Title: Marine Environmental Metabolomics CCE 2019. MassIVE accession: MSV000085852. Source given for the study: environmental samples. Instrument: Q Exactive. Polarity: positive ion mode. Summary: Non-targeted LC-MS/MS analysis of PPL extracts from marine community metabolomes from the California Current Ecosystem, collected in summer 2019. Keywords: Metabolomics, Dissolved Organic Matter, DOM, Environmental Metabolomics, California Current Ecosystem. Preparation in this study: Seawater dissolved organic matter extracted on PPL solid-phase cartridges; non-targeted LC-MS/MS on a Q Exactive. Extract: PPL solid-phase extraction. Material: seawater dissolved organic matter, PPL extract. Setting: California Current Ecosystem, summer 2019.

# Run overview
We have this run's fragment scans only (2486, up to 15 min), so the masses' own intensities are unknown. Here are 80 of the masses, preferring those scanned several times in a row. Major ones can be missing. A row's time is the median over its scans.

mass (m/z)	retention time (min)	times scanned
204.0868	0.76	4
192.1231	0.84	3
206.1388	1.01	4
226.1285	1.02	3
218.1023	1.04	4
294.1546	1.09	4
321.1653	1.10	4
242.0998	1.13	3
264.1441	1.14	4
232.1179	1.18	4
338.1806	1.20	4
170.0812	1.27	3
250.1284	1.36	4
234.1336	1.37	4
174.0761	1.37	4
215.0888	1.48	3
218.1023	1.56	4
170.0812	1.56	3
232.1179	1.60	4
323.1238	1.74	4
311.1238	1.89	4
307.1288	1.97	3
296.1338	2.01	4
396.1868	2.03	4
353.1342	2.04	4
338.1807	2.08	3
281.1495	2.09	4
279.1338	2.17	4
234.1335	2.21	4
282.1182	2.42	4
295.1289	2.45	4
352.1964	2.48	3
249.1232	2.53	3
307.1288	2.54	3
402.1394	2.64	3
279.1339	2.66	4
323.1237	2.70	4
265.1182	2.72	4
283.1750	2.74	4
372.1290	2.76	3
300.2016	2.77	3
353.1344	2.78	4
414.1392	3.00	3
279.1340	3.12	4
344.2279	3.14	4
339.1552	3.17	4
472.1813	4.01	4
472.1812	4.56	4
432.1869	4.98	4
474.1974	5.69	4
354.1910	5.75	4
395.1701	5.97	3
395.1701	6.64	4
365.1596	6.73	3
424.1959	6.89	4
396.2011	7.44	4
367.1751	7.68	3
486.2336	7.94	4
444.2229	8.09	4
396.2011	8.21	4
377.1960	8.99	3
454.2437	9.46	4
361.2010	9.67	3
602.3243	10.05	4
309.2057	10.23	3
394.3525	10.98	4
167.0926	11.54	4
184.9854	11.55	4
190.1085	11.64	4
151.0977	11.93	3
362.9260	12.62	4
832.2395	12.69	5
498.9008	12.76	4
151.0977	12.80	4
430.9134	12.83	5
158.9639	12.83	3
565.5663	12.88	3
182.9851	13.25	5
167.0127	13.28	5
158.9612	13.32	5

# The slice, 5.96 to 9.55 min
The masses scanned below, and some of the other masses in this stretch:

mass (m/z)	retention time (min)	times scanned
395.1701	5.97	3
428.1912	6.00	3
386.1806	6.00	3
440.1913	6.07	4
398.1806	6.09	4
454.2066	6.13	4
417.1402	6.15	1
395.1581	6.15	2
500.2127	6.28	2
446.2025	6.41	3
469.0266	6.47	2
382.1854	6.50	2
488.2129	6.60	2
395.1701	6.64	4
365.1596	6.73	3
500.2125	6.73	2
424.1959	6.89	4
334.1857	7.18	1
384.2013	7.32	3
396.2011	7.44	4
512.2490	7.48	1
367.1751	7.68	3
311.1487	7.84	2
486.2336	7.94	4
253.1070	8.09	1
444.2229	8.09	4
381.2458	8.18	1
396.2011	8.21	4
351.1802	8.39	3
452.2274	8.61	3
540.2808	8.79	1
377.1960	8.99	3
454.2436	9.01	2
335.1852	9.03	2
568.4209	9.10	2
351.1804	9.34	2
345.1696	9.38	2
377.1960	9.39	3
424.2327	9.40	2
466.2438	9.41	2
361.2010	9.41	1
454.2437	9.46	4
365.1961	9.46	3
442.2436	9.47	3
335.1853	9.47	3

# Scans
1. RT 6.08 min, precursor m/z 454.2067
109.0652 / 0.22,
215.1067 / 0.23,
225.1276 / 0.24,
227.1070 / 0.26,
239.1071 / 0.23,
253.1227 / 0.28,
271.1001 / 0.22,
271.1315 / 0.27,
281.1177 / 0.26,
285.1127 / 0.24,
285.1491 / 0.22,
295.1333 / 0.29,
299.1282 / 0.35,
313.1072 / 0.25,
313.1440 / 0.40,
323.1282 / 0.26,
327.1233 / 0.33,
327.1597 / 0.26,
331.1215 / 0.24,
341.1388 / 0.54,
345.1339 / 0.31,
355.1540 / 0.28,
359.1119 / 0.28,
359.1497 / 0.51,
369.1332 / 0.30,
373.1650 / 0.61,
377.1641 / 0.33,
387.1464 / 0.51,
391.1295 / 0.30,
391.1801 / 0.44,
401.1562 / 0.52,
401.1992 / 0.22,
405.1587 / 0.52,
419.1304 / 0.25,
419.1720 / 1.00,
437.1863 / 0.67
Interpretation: Ion C22H32NO9+, likely [M+NH4]+ of C22H28O9; structure open.
Assigned peaks: 419.1720 = C22H27O8+ | 387.1464 = C21H23O7+ | 373.1650 = C21H25O6+ | 369.1332 = C21H21O6+ | 359.1497 = C20H23O6+ | 355.1540 = C21H23O5+ | 345.1339 = C19H21O6+ | 341.1388 = C20H21O5+ | 327.1597 = C20H23O4+ | 327.1233 = C19H19O5+ | 323.1282 = C20H19O4+ | 313.1440 = C19H21O4+ | 295.1333 = C19H19O3+ | 285.1491 = C18H21O3+ | 239.1071 = C16H15O2+ | 227.1070 = C15H15O2+ | 225.1276 = C16H17O+ | 215.1067 = C14H15O2+ | 109.0652 = C7H9O+

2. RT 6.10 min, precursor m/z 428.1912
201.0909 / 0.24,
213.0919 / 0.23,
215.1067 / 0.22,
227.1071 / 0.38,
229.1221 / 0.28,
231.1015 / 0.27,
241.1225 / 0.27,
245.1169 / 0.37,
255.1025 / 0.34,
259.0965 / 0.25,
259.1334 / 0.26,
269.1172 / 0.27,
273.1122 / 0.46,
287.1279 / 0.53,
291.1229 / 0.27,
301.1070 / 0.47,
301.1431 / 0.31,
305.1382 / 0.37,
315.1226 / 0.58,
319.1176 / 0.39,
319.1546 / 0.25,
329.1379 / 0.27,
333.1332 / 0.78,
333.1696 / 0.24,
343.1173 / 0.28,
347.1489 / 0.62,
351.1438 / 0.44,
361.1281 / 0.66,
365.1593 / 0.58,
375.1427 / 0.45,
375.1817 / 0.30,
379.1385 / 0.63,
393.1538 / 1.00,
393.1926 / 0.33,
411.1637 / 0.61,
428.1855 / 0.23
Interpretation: Ion C20H30NO9+, likely [M+NH4]+ of C20H26O9; structure open.
Assigned peaks: 393.1538 = C20H25O8+ | 379.1385 = C19H23O8+ | 365.1593 = C19H25O7+ | 361.1281 = C19H21O7+ | 351.1438 = C18H23O7+ | 347.1489 = C19H23O6+ | 343.1173 = C19H19O6+ | 333.1696 = C19H25O5+ | 333.1332 = C18H21O6+ | 329.1379 = C19H21O5+ | 319.1546 = C18H23O5+ | 319.1176 = C17H19O6+ | 315.1226 = C18H19O5+ | 305.1382 = C17H21O5+ | 301.1431 = C18H21O4+ | 301.1070 = C17H17O5+ | 291.1229 = C16H19O5+ | 287.1279 = C17H19O4+ | 269.1172 = C17H17O3+ | 259.1334 = C16H19O3+ | 245.1169 = C15H17O3+ | 231.1015 = C14H15O3+ | 229.1221 = C15H17O2+ | 227.1071 = C15H15O2+ | 215.1067 = C14H15O2+ | 213.0919 = C14H13O2+ | 201.0909 = C13H13O2+

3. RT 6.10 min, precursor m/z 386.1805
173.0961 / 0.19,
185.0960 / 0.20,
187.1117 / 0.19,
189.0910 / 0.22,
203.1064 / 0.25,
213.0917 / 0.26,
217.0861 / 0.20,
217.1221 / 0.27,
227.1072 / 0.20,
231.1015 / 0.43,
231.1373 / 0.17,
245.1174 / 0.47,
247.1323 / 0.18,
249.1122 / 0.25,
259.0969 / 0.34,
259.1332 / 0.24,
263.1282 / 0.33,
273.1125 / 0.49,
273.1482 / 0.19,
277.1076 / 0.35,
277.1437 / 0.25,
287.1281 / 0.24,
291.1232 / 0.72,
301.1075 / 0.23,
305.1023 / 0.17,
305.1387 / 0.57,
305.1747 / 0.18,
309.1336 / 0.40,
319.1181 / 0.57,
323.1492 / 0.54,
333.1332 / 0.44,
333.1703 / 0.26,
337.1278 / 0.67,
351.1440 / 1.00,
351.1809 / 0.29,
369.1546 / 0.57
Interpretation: Ion C18H28NO8+, likely [M+NH4]+ of C18H24O8; structure open.
Assigned peaks: 369.1546 = C18H25O8+ | 351.1440 = C18H23O7+ | 337.1278 = C17H21O7+ | 333.1332 = C18H21O6+ | 323.1492 = C17H23O6+ | 319.1181 = C17H19O6+ | 309.1336 = C16H21O6+ | 305.1387 = C17H21O5+ | 305.1023 = C16H17O6+ | 301.1075 = C17H17O5+ | 291.1232 = C16H19O5+ | 287.1281 = C17H19O4+ | 277.1437 = C16H21O4+ | 277.1076 = C15H17O5+ | 273.1482 = C17H21O3+ | 273.1125 = C16H17O4+ | 263.1282 = C15H19O4+ | 259.1332 = C16H19O3+ | 259.0969 = C15H15O4+ | 249.1122 = C14H17O4+ | 245.1174 = C15H17O3+ | 227.1072 = C15H15O2+ | 217.1221 = C14H17O2+ | 203.1064 = C13H15O2+ | 189.0910 = C12H13O2+ | 187.1117 = C13H15O+ | 185.0960 = C13H13O+ | 173.0961 = C12H13O+

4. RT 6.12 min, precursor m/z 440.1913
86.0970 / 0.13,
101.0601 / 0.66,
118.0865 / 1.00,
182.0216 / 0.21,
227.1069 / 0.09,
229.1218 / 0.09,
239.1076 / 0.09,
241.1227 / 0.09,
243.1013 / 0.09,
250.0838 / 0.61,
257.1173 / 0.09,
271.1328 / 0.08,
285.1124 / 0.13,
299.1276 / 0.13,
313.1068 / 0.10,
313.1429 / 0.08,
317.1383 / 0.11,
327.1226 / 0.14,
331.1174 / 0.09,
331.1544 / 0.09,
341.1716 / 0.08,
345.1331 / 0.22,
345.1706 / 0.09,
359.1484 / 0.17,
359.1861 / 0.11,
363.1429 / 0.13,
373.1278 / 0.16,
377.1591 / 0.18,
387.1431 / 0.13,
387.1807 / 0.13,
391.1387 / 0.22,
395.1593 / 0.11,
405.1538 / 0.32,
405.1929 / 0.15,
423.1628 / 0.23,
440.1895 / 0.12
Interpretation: Composition C21H30NO9+; not identified further.
Assigned peaks: 440.1895 = C21H30NO9+ precursor | 405.1538 = C21H25O8+ | 395.1593 = C19H25NO8+• | 391.1387 = C20H23O8+ | 377.1591 = C20H25O7+ | 373.1278 = C20H21O7+ | 359.1484 = C20H23O6+ | 345.1706 = C20H25O5+ | 345.1331 = C19H21O6+ | 331.1544 = C19H23O5+ | 331.1174 = C18H19O6+ | 327.1226 = C19H19O5+ | 317.1383 = C18H21O5+ | 313.1068 = C18H17O5+ | 299.1276 = C18H19O4+ | 271.1328 = C17H19O3+ | 257.1173 = C16H17O3+ | 250.0838 = C13H14O5+• | 243.1013 = C15H15O3+ | 241.1227 = C16H17O2+ | 239.1076 = C16H15O2+ | 227.1069 = C15H15O2+ | 182.0216 = C8H6O5+• | 101.0601 = C5H9O2+

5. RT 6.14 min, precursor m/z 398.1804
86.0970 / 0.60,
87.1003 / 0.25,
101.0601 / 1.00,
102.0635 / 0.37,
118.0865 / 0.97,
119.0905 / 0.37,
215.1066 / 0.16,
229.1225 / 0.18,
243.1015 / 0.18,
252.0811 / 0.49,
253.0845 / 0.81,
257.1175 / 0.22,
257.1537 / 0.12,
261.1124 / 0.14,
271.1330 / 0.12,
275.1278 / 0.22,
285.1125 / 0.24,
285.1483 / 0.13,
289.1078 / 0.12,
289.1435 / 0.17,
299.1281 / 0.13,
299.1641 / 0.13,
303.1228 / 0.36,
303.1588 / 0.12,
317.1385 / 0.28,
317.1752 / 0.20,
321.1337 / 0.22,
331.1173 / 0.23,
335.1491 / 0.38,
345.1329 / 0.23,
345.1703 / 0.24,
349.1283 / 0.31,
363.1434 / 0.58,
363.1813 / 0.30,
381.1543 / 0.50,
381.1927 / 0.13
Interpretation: Composition C19H28NO8+; not identified further.
Assigned peaks: 381.1543 = C19H25O8+ | 363.1434 = C19H23O7+ | 349.1283 = C18H21O7+ | 345.1329 = C19H21O6+ | 335.1491 = C18H23O6+ | 331.1173 = C18H19O6+ | 321.1337 = C17H21O6+ | 317.1385 = C18H21O5+ | 303.1588 = C18H23O4+ | 303.1228 = C17H19O5+ | 299.1281 = C18H19O4+ | 289.1435 = C17H21O4+ | 289.1078 = C16H17O5+ | 285.1483 = C18H21O3+ | 285.1125 = C17H17O4+ | 275.1278 = C16H19O4+ | 271.1330 = C17H19O3+ | 261.1124 = C15H17O4+ | 257.1537 = C17H21O2+ | 257.1175 = C16H17O3+ | 229.1225 = C15H17O2+ | 215.1066 = C14H15O2+ | 101.0601 = C5H9O2+

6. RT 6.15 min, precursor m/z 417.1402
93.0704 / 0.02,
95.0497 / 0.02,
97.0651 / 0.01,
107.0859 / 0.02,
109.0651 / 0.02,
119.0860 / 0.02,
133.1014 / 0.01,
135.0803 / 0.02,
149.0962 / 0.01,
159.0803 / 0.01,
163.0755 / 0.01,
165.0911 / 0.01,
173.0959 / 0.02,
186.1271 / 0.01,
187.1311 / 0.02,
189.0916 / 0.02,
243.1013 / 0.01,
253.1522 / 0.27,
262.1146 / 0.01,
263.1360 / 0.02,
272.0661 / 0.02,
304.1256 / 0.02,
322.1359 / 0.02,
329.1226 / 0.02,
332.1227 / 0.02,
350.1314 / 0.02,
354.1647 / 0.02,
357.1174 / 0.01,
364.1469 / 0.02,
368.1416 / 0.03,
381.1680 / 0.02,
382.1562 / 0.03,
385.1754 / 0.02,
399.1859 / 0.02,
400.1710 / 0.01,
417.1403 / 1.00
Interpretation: Small ions: 133.1014 C10H13+, 119.0860 C9H11+, 109.0651 C7H9O+, 107.0859 C8H11+, 97.0651 C6H9O+, 95.0497 C6H7O+, 93.0704 C7H9+.

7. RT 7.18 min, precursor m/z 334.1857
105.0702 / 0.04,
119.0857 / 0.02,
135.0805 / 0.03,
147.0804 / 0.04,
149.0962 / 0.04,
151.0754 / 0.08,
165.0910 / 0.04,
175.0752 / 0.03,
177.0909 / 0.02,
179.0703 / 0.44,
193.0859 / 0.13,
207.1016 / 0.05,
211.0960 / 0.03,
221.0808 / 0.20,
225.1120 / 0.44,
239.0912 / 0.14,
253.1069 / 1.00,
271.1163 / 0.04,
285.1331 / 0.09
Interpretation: Ion C15H28NO7+, likely [M+NH4]+ of C15H24O7; structure open.
Assigned peaks: 285.1331 = C14H21O6+ | 253.1069 = C13H17O5+ | 239.0912 = C12H15O5+ | 225.1120 = C12H17O4+ | 221.0808 = C12H13O4+ | 207.1016 = C12H15O3+ | 179.0703 = C10H11O3+ | 151.0754 = C9H11O2+ | 149.0962 = C10H13O+

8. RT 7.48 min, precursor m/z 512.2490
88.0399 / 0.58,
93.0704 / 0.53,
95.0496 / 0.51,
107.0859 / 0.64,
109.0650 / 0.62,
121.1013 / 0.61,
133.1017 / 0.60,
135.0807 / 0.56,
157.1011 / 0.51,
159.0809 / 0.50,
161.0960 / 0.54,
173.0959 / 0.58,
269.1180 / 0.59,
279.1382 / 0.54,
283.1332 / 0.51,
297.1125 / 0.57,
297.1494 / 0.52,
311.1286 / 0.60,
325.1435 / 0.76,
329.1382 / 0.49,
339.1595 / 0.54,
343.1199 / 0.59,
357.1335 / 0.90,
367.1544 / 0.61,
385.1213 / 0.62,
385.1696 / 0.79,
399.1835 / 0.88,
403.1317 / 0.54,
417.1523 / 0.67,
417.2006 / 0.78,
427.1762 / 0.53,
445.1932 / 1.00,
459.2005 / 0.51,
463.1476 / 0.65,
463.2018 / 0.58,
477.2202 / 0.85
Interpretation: Ion formula probably C25H38NO10+.

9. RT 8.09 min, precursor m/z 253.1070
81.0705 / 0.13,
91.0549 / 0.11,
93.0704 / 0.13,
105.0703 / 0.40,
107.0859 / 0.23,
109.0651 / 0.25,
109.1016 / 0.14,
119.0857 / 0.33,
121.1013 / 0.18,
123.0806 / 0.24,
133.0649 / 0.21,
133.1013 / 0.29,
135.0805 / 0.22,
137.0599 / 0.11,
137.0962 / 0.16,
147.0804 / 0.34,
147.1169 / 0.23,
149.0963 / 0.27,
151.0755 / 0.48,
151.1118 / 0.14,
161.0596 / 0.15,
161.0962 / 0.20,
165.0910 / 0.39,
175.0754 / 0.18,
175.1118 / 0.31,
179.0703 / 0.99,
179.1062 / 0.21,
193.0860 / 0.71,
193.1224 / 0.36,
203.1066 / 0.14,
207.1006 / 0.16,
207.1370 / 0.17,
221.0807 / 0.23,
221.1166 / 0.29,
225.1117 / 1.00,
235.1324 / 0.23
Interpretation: Composition C13H17O5+; not identified further.
Assigned peaks: 221.0807 = C12H13O4+ | 193.0860 = C11H13O3+ | 179.0703 = C10H11O3+ | 175.1118 = C12H15O+ | 175.0754 = C11H11O2+ | 165.0910 = C10H13O2+ | 161.0962 = C11H13O+ | 161.0596 = C10H9O2+ | 151.1118 = C10H15O+ | 151.0755 = C9H11O2+ | 149.0963 = C10H13O+ | 147.1169 = C11H15+ | 147.0804 = C10H11O+ | 137.0962 = C9H13O+ | 137.0599 = C8H9O2+ | 135.0805 = C9H11O+ | 133.1013 = C10H13+ | 133.0649 = C9H9O+ | 123.0806 = C8H11O+ | 121.1013 = C9H13+ | 119.0857 = C9H11+ | 109.1016 = C8H13+ | 109.0651 = C7H9O+ | 107.0859 = C8H11+ | 105.0703 = C8H9+ | 93.0704 = C7H9+ | 91.0549 = C7H7+ | 81.0705 = C6H9+

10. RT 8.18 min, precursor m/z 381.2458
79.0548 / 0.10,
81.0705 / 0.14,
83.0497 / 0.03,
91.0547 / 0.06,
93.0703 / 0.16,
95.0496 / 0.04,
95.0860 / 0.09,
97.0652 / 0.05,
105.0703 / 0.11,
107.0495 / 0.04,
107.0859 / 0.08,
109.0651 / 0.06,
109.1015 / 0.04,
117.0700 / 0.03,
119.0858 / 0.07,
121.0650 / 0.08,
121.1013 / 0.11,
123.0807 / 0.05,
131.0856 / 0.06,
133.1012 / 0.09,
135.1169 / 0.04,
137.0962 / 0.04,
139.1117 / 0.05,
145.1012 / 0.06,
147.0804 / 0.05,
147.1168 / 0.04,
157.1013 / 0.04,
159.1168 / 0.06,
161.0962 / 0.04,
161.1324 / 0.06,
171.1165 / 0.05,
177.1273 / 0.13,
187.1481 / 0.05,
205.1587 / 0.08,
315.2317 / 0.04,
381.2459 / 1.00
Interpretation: Precursor ion composition C22H37O3S+; no structure assigned.
Assigned peaks: 381.2459 = C22H37O3S+ precursor | 315.2317 = C21H31O2+ | 205.1587 = C14H21O+ | 187.1481 = C14H19+ | 177.1273 = C12H17O+ | 171.1165 = C13H15+ | 161.1324 = C12H17+ | 161.0962 = C11H13O+ | 159.1168 = C12H15+ | 157.1013 = C12H13+ | 147.1168 = C11H15+ | 147.0804 = C10H11O+ | 145.1012 = C11H13+ | 139.1117 = C9H15O+ | 137.0962 = C9H13O+ | 135.1169 = C10H15+ | 133.1012 = C10H13+ | 131.0856 = C10H11+ | 123.0807 = C8H11O+ | 121.1013 = C9H13+ | 121.0650 = C8H9O+ | 119.0858 = C9H11+ | 117.0700 = C9H9+ | 109.1015 = C8H13+ | 109.0651 = C7H9O+ | 107.0859 = C8H11+ | 107.0495 = C7H7O+ | 105.0703 = C8H9+ | 97.0652 = C6H9O+ | 95.0860 = C7H11+ | 95.0496 = C6H7O+ | 93.0703 = C7H9+ | 91.0547 = C7H7+ | 83.0497 = C5H7O+ | 81.0705 = C6H9+ | 79.0548 = C6H7+

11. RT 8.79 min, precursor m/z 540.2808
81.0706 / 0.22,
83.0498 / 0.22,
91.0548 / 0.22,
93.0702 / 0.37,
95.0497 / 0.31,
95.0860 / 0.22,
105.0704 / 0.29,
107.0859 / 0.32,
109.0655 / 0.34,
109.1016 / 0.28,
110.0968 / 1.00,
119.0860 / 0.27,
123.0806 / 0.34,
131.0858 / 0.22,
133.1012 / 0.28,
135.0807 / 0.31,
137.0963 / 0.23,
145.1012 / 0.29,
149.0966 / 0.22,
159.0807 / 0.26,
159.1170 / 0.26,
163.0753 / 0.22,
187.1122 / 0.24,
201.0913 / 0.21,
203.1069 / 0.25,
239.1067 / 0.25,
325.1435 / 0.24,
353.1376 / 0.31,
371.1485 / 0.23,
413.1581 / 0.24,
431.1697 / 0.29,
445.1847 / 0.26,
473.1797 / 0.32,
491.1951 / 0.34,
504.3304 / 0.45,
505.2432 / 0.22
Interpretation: Ion formula probably C27H42NO10+.
Assigned peaks: 505.2432 = C27H37O9+ | 239.1067 = C16H15O2+ | 203.1069 = C13H15O2+ | 201.0913 = C13H13O2+ | 187.1122 = C13H15O+ | 163.0753 = C10H11O2+ | 159.1170 = C12H15+ | 159.0807 = C11H11O+ | 149.0966 = C10H13O+ | 145.1012 = C11H13+ | 137.0963 = C9H13O+ | 135.0807 = C9H11O+ | 133.1012 = C10H13+ | 131.0858 = C10H11+ | 123.0806 = C8H11O+ | 119.0860 = C9H11+ | 109.1016 = C8H13+ | 109.0655 = C7H9O+ | 107.0859 = C8H11+ | 105.0704 = C8H9+ | 95.0860 = C7H11+ | 95.0497 = C6H7O+ | 93.0702 = C7H9+ | 91.0548 = C7H7+ | 83.0498 = C5H7O+ | 81.0706 = C6H9+

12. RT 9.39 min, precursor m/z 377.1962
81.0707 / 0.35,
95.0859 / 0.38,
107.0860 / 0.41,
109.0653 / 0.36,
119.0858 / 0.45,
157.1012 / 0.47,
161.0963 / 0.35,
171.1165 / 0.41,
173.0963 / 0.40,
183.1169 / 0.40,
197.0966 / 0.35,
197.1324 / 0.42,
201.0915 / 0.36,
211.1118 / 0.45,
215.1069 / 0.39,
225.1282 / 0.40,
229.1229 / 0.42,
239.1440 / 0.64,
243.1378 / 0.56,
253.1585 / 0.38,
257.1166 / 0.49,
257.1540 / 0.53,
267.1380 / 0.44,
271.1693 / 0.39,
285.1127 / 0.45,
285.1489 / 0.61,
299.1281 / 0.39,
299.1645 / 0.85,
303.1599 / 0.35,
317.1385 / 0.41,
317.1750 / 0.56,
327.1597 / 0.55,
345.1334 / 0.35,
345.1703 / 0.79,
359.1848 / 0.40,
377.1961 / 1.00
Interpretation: Composition C21H29O6+; not identified further.
Assigned peaks: 377.1961 = C21H29O6+ precursor | 345.1703 = C20H25O5+ | 327.1597 = C20H23O4+ | 317.1750 = C19H25O4+ | 317.1385 = C18H21O5+ | 303.1599 = C18H23O4+ | 299.1645 = C19H23O3+ | 299.1281 = C18H19O4+ | 285.1489 = C18H21O3+ | 271.1693 = C18H23O2+ | 267.1380 = C18H19O2+ | 257.1540 = C17H21O2+ | 253.1585 = C18H21O+ | 243.1378 = C16H19O2+ | 239.1440 = C17H19O+ | 229.1229 = C15H17O2+ | 225.1282 = C16H17O+ | 215.1069 = C14H15O2+ | 211.1118 = C15H15O+ | 201.0915 = C13H13O2+ | 197.1324 = C15H17+ | 197.0966 = C14H13O+ | 183.1169 = C14H15+ | 173.0963 = C12H13O+ | 171.1165 = C13H15+ | 161.0963 = C11H13O+ | 157.1012 = C12H13+ | 119.0858 = C9H11+ | 109.0653 = C7H9O+ | 107.0860 = C8H11+ | 95.0859 = C7H11+ | 81.0707 = C6H9+

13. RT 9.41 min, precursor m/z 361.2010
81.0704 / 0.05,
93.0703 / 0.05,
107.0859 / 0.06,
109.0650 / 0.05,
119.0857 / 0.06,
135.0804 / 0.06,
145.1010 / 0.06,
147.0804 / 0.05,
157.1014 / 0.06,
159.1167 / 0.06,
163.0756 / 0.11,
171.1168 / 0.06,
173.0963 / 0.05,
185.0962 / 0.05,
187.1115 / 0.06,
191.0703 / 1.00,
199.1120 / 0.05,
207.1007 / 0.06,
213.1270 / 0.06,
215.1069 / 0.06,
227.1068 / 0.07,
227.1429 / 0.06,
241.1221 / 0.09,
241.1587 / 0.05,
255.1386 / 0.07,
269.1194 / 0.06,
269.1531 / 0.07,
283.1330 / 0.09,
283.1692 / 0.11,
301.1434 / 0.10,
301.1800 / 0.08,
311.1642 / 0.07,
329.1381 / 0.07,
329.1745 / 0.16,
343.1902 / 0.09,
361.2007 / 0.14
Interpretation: Composition C21H29O5+; not identified further.
Assigned peaks: 361.2007 = C21H29O5+ precursor | 343.1902 = C21H27O4+ | 329.1745 = C20H25O4+ | 311.1642 = C20H23O3+ | 301.1800 = C19H25O3+ | 301.1434 = C18H21O4+ | 283.1692 = C19H23O2+ | 283.1330 = C18H19O3+ | 255.1386 = C17H19O2+ | 241.1587 = C17H21O+ | 241.1221 = C16H17O2+ | 227.1429 = C16H19O+ | 227.1068 = C15H15O2+ | 215.1069 = C14H15O2+ | 199.1120 = C14H15O+ | 191.0703 = C11H11O3+ | 187.1115 = C13H15O+ | 185.0962 = C13H13O+ | 173.0963 = C12H13O+ | 171.1168 = C13H15+ | 163.0756 = C10H11O2+ | 159.1167 = C12H15+ | 157.1014 = C12H13+ | 147.0804 = C10H11O+ | 145.1010 = C11H13+ | 135.0804 = C9H11O+ | 119.0857 = C9H11+ | 109.0650 = C7H9O+ | 107.0859 = C8H11+ | 93.0703 = C7H9+ | 81.0704 = C6H9+

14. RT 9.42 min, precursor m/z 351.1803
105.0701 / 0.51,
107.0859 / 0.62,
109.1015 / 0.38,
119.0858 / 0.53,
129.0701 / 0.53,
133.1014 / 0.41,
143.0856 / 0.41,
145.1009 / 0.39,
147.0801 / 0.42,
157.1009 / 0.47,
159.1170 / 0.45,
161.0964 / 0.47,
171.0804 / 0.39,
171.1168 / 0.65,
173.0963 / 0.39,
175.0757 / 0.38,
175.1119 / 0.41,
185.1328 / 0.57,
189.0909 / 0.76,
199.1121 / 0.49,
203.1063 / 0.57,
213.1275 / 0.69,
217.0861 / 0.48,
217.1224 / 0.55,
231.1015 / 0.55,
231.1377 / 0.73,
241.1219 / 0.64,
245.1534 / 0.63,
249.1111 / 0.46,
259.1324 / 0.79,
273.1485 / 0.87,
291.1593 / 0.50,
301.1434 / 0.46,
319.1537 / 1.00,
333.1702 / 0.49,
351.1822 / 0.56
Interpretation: Composition C19H27O6+; not identified further.
Assigned peaks: 351.1822 = C19H27O6+ precursor | 333.1702 = C19H25O5+ | 319.1537 = C18H23O5+ | 301.1434 = C18H21O4+ | 291.1593 = C17H23O4+ | 273.1485 = C17H21O3+ | 245.1534 = C16H21O2+ | 231.1377 = C15H19O2+ | 231.1015 = C14H15O3+ | 217.1224 = C14H17O2+ | 217.0861 = C13H13O3+ | 213.1275 = C15H17O+ | 203.1063 = C13H15O2+ | 199.1121 = C14H15O+ | 189.0909 = C12H13O2+ | 185.1328 = C14H17+ | 175.1119 = C12H15O+ | 175.0757 = C11H11O2+ | 173.0963 = C12H13O+ | 171.1168 = C13H15+ | 171.0804 = C12H11O+ | 161.0964 = C11H13O+ | 159.1170 = C12H15+ | 157.1009 = C12H13+ | 147.0801 = C10H11O+ | 145.1009 = C11H13+ | 143.0856 = C11H11+ | 133.1014 = C10H13+ | 129.0701 = C10H9+ | 119.0858 = C9H11+ | 109.1015 = C8H13+ | 107.0859 = C8H11+ | 105.0701 = C8H9+
Structure candidates for C19H26O6 [M+H]+, most likely first: COC(=O)C12CC3(C)CC(C=C(C)C(=O)O)(C1)CC(C(=O)OC)(C3)C2: 0.06 | COC(=O)C=C(C)C=CC1(O)C(C)=C(CC(=O)OC)C(=O)CC1(C)C: 0.06 | none of these: 0.88

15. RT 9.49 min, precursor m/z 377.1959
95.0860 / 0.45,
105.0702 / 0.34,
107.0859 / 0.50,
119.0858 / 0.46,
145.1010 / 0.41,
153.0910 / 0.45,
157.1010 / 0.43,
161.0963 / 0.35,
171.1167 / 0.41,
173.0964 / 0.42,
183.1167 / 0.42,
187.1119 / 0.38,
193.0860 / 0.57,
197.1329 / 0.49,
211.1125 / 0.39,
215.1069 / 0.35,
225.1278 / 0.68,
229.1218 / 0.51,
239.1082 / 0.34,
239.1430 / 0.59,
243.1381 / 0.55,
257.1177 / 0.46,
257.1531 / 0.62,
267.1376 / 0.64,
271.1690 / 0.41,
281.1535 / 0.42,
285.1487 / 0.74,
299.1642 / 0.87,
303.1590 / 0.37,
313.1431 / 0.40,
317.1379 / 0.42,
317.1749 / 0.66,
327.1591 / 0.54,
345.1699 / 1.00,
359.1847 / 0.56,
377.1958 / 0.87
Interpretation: Composition C21H29O6+; not identified further.
Assigned peaks: 377.1958 = C21H29O6+ precursor | 345.1699 = C20H25O5+ | 327.1591 = C20H23O4+ | 317.1749 = C19H25O4+ | 317.1379 = C18H21O5+ | 313.1431 = C19H21O4+ | 303.1590 = C18H23O4+ | 299.1642 = C19H23O3+ | 285.1487 = C18H21O3+ | 281.1535 = C19H21O2+ | 271.1690 = C18H23O2+ | 267.1376 = C18H19O2+ | 257.1177 = C16H17O3+ | 243.1381 = C16H19O2+ | 239.1430 = C17H19O+ | 225.1278 = C16H17O+ | 215.1069 = C14H15O2+ | 211.1125 = C15H15O+ | 197.1329 = C15H17+ | 193.0860 = C11H13O3+ | 187.1119 = C13H15O+ | 183.1167 = C14H15+ | 173.0964 = C12H13O+ | 171.1167 = C13H15+ | 161.0963 = C11H13O+ | 157.1010 = C12H13+ | 153.0910 = C9H13O2+ | 145.1010 = C11H13+ | 119.0858 = C9H11+ | 107.0859 = C8H11+ | 105.0702 = C8H9+ | 95.0860 = C7H11+

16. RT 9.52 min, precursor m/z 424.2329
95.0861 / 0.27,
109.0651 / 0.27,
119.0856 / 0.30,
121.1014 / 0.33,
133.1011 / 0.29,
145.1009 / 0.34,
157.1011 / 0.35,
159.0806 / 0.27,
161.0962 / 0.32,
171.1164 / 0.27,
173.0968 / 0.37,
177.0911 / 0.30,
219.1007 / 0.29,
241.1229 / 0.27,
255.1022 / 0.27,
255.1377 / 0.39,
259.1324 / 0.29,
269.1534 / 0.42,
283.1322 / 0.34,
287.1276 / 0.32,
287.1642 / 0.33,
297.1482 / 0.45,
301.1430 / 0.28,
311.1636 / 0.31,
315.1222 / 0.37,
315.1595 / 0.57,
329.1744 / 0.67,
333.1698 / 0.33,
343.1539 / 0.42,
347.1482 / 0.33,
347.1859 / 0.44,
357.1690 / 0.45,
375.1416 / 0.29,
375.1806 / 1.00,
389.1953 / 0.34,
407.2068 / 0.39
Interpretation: Ion C22H34NO7+, likely [M+NH4]+ of C22H30O7; structure open.
Assigned peaks: 407.2068 = C22H31O7+ | 389.1953 = C22H29O6+ | 375.1806 = C21H27O6+ | 347.1859 = C20H27O5+ | 343.1539 = C20H23O5+ | 333.1698 = C19H25O5+ | 329.1744 = C20H25O4+ | 315.1595 = C19H23O4+ | 297.1482 = C19H21O3+ | 287.1642 = C18H23O3+ | 177.0911 = C11H13O2+ | 173.0968 = C12H13O+ | 171.1164 = C13H15+ | 161.0962 = C11H13O+ | 159.0806 = C11H11O+ | 157.1011 = C12H13+ | 145.1009 = C11H13+ | 133.1011 = C10H13+ | 121.1014 = C9H13+ | 119.0856 = C9H11+ | 109.0651 = C7H9O+ | 95.0861 = C7H11+

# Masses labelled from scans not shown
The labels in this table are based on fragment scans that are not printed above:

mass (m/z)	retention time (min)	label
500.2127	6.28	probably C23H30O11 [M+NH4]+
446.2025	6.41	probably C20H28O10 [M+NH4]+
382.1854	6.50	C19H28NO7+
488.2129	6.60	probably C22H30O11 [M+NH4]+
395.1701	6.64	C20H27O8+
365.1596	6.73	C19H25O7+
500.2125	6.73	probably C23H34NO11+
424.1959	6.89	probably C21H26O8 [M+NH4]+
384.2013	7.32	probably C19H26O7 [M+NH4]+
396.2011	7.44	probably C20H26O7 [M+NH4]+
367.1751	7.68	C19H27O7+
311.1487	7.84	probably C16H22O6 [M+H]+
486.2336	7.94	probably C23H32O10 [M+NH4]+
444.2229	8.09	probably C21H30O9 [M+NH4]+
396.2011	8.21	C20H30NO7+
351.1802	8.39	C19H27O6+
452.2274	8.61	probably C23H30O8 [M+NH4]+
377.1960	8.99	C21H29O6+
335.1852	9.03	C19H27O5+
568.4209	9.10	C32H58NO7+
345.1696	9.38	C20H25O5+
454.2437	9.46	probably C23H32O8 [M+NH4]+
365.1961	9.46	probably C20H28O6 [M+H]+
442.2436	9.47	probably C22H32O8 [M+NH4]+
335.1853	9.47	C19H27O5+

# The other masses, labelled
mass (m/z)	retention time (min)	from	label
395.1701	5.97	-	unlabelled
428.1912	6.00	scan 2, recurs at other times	probably C20H26O9 [M+NH4]+ (perhaps background, or a peak's tail)
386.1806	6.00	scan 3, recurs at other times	probably C18H24O8 [M+NH4]+ (perhaps background, or a peak's tail)
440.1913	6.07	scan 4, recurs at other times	C21H30NO9+ (perhaps background, or a peak's tail)
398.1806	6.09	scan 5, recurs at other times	C19H28NO8+ (perhaps background, or a peak's tail)
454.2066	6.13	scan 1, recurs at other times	probably C22H28O9 [M+NH4]+ (perhaps background, or a peak's tail)
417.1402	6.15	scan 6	unlabelled
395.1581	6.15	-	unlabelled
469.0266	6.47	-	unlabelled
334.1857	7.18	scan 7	probably C15H24O7 [M+NH4]+
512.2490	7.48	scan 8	tentatively C25H38NO10+
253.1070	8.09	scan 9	C13H17O5+
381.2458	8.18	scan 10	C22H37O3S+
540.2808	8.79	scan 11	tentatively C27H42NO10+
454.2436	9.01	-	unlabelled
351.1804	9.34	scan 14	C19H27O6+
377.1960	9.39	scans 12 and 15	C21H29O6+
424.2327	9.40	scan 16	probably C22H30O7 [M+NH4]+
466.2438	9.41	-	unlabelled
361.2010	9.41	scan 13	C21H29O5+